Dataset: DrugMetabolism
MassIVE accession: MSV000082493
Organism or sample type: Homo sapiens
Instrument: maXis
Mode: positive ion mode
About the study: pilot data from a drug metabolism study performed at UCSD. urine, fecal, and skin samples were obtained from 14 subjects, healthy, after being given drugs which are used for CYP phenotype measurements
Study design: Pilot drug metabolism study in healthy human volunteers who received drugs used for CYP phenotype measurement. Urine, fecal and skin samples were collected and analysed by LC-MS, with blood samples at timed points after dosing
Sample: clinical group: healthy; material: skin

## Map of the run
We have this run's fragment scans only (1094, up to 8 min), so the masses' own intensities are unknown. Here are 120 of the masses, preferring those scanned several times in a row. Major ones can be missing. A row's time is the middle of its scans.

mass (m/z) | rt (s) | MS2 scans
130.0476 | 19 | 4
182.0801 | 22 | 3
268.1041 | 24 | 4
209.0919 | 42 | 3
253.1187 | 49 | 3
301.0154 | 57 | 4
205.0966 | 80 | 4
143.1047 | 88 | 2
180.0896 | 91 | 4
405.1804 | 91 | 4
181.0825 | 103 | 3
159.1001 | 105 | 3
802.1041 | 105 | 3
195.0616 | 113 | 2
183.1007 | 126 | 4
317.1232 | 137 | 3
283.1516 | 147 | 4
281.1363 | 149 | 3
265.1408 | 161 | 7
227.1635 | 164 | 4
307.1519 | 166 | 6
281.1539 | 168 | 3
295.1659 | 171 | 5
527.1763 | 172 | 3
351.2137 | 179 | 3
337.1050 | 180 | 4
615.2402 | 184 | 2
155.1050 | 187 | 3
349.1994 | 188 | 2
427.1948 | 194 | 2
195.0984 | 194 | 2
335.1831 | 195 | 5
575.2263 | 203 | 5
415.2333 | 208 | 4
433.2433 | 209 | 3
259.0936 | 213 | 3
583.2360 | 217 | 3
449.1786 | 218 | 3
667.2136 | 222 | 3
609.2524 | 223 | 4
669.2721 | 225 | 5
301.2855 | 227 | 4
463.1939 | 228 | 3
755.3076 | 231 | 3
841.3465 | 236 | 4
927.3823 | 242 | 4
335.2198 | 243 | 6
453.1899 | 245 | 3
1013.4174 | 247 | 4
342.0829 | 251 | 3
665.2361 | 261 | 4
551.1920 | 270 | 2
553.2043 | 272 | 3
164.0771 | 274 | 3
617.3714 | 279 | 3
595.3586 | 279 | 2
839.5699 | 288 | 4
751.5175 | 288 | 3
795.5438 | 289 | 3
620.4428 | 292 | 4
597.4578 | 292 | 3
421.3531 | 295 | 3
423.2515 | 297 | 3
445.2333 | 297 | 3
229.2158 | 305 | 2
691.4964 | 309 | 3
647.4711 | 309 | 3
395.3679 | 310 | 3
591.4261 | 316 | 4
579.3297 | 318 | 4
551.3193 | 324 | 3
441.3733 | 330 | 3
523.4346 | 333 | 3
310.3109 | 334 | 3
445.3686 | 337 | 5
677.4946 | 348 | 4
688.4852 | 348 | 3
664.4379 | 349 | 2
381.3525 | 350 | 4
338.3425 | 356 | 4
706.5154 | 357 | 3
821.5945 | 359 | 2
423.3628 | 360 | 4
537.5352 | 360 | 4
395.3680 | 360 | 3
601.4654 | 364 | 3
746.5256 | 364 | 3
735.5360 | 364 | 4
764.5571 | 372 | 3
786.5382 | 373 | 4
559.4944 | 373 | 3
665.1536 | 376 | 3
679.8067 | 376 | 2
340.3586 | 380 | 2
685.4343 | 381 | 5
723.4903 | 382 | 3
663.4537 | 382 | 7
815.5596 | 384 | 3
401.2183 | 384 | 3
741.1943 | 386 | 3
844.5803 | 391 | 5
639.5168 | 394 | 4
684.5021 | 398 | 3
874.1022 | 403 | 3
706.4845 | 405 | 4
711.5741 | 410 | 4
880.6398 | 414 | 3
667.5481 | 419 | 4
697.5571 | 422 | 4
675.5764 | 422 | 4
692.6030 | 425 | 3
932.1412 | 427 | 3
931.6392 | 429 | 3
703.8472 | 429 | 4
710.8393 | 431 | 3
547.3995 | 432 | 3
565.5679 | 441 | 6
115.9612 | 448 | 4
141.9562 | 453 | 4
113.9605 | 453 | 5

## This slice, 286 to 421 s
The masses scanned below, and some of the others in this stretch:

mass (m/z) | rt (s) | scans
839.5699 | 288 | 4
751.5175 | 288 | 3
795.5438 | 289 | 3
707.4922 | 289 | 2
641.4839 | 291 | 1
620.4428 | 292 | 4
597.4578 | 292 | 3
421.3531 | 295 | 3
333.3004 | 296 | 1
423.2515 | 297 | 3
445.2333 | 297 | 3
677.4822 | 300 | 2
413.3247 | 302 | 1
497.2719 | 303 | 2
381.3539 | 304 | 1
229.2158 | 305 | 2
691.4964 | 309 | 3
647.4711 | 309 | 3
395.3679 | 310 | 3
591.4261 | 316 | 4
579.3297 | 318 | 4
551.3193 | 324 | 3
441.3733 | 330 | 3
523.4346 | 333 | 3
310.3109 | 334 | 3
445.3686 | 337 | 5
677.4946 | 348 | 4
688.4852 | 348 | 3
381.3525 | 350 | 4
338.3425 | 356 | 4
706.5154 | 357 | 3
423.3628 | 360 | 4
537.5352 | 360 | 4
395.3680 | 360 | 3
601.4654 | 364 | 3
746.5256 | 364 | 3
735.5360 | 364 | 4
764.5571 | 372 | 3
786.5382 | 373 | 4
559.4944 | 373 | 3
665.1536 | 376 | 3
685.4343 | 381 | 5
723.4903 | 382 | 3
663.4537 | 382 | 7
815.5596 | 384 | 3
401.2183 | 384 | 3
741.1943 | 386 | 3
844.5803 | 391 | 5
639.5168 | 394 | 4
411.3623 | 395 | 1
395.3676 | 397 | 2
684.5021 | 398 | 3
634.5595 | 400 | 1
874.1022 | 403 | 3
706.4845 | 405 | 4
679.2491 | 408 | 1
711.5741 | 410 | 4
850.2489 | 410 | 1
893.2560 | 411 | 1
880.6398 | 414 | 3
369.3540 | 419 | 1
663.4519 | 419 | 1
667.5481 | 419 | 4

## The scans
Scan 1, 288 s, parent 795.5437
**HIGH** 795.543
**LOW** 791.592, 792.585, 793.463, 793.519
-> Ion formula probably C39H80NaO14+. This ion alone may not settle the call.

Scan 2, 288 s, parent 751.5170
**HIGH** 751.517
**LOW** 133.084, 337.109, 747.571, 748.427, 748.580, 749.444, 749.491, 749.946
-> Ion formula C37H76NaO13+; adduct and structure open. This ion alone may not settle the call.

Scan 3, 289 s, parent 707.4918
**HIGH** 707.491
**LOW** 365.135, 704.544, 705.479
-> Ion formula probably C35H72NaO12+. This ion alone may not settle the call.

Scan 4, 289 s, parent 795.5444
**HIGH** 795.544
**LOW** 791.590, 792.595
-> Ion formula probably C39H80NaO14+. This ion alone may not settle the call.

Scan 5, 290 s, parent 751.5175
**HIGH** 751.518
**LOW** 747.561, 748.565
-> Ion formula C37H76NaO13+; adduct and structure open. This ion alone may not settle the call.

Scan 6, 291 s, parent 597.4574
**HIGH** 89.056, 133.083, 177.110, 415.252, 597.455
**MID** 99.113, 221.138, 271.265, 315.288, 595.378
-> C31H65O10+; most likely C31H64O10 as [M+H]+. No structure assigned.

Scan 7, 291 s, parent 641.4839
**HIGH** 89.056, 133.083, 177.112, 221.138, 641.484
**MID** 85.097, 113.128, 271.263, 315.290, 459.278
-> Ion formula C33H69O11+; adduct and structure open.

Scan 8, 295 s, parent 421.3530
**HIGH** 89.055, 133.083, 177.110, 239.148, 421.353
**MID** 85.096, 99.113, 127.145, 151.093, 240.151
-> Ion formula C23H49O6+; adduct and structure open. A better scan would help confirm this.

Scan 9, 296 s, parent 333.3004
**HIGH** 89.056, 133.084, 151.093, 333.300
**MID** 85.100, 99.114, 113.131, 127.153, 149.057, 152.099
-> Ion formula probably C19H41O4+. A better scan would help confirm this. Much of the strong signal is not assigned to this ion.

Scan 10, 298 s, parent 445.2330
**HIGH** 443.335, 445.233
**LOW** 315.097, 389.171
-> Ion formula C20H39NaO7P+; adduct and structure open. This ion alone may not settle the call. Much of the strong signal is not assigned to this ion.

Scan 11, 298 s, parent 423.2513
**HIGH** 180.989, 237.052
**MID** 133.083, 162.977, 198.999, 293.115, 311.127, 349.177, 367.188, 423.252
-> [M+H]+ of C20H39O7P, probably dibutyl 2-dibutoxyphosphorylbutanedioate, CCCCOC(=O)CC(C(=O)OCCCC)P(=O)(OCCCC)OCCCC. (p = 0.76).
Ranked candidates for C20H39O7P [M+H]+:
  0.76 dibutyl 2-dibutoxyphosphorylbutanedioate, CCCCOC(=O)CC(C(=O)OCCCC)P(=O)(OCCCC)OCCCC
  0.24 none of these
Peaks:
  162.977 C4H4O5P+
  180.989 C4H6O6P+
  198.999 C4H8O7P+
  237.052 C8H14O6P+
  293.115 C12H22O6P+
  311.127 C12H24O7P+
  349.177 C16H30O6P+
  367.188 C16H32O7P+
  423.252 precursor

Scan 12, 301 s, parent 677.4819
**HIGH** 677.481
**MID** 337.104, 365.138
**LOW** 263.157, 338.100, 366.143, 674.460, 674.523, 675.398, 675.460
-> Ion formula probably C34H70NaO11+. This ion alone may not settle the call.

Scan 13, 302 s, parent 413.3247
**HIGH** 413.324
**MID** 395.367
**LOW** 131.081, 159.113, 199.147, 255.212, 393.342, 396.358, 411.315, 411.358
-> Ion formula probably C22H46NaO5+. This ion alone may not settle the call.

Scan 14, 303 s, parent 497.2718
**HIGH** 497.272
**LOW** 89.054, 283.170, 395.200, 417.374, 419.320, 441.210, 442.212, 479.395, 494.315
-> Ion formula C24H42NaO9+; adduct and structure open. This ion alone may not settle the call.

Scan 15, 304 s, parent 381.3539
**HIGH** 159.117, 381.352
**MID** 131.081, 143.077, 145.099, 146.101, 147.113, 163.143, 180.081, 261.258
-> Ion formula probably C28H45+. A better scan would help confirm this.

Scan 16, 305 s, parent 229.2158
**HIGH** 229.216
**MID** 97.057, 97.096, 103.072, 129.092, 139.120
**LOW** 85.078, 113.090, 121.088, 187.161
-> Ion formula C14H29O2+; adduct and structure open. A better scan would help confirm this.

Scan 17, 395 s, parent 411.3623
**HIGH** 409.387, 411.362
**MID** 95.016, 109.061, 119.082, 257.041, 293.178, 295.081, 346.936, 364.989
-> Ion formula probably C29H47O+. A better scan would help confirm this.

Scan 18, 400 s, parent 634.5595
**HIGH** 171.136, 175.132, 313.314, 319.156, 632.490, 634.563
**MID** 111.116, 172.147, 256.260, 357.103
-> Fragments with one fitting formula: 111.116 C8H15+.

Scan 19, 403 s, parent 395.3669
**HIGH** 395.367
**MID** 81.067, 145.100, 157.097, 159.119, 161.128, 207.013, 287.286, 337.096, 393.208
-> Ion formula probably C29H47+. A better scan would help confirm this.

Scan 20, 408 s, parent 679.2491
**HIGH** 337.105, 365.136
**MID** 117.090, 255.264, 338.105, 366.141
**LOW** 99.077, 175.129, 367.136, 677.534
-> Not annotated.

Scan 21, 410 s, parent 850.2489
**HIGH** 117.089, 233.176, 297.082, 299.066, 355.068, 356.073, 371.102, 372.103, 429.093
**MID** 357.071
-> Likely siloxane background ion. A better scan would help confirm this. (p = 0.93)

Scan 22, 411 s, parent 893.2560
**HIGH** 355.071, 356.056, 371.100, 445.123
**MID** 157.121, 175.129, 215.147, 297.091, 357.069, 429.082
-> Likely siloxane background ion. A better scan would help confirm this. (p = 0.93)

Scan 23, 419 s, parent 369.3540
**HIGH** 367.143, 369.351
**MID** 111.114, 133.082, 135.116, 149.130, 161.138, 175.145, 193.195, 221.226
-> Ion formula C27H45+; adduct and structure open. A better scan would help confirm this.

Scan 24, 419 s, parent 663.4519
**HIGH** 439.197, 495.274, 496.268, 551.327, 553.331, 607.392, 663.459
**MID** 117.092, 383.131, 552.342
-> Neutral losses: C4H8 to 607.392. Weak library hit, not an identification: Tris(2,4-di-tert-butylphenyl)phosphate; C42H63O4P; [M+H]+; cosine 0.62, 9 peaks.

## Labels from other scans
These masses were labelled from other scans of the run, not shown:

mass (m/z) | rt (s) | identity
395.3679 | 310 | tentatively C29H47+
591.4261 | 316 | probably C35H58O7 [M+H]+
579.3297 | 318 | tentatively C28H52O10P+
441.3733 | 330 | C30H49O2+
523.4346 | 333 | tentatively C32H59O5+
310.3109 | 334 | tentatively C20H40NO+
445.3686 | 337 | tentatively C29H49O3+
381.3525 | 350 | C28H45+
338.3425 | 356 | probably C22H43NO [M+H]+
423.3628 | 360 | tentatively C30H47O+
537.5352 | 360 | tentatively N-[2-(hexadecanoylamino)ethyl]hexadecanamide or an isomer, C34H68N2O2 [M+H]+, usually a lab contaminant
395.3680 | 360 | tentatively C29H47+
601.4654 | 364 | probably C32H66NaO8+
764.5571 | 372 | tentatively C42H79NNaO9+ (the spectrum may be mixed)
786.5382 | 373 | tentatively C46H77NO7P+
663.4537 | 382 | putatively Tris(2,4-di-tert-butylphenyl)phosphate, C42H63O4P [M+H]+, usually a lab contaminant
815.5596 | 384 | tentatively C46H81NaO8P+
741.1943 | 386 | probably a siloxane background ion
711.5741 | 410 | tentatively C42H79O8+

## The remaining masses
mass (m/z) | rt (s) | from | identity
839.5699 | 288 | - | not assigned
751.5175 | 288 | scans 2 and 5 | probably C37H76NaO13+
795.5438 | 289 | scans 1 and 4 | tentatively C39H80NaO14+
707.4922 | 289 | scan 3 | tentatively C35H72NaO12+
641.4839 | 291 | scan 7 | probably C33H69O11+
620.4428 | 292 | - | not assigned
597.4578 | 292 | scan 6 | probably C31H64O10 [M+H]+
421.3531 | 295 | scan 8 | probably C23H49O6+
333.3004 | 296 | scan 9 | tentatively C19H41O4+ (the spectrum may be mixed)
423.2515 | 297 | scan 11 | likely dibutyl 2-dibutoxyphosphorylbutanedioate, C20H39O7P [M+H]+, usually a lab contaminant
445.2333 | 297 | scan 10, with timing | probably [M+Na]+ of the molecule that gives 423.2515 (likely dibutyl 2-dibutoxyphosphorylbutanedioate), usually a lab contaminant
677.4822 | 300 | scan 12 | tentatively C34H70NaO11+
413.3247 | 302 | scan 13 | tentatively C22H46NaO5+
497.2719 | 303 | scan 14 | probably C24H42NaO9+
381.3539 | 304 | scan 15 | tentatively C28H45+
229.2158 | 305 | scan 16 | probably C14H29O2+
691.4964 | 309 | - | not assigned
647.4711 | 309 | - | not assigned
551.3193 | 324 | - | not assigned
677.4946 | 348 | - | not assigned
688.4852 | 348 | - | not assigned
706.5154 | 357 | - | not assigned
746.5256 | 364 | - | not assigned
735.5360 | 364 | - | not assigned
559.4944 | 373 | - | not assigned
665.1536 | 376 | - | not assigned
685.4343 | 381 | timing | probably [M+Na]+ of the molecule that gives 663.4537 (putatively Tris(2,4-di-tert-butylphenyl)phosphate), usually a lab contaminant
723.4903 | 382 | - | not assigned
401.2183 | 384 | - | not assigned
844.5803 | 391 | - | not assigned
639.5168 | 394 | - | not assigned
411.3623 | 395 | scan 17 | tentatively C29H47O+
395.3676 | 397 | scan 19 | tentatively C29H47+
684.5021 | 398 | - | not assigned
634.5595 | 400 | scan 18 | not assigned
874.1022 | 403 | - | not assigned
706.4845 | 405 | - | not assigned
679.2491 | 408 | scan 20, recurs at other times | not assigned (perhaps background, or a peak's tail)
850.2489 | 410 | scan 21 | probably a siloxane background ion
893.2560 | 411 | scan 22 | probably a siloxane background ion
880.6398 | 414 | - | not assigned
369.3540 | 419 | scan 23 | probably C27H45+
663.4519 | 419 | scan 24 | not assigned
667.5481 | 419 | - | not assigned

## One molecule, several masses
- At 297 s, 2 masses probably come from one molecule, likely dibutyl 2-dibutoxyphosphorylbutanedioate (C20H39O7P), usually a lab contaminant: 423.2515 [M+H]+ and 445.2333 [M+Na]+.
- At 382 s, 2 masses probably come from one molecule, putatively Tris(2,4-di-tert-butylphenyl)phosphate (C42H63O4P), usually a lab contaminant: 663.4537 [M+H]+ and 685.4343 [M+Na]+.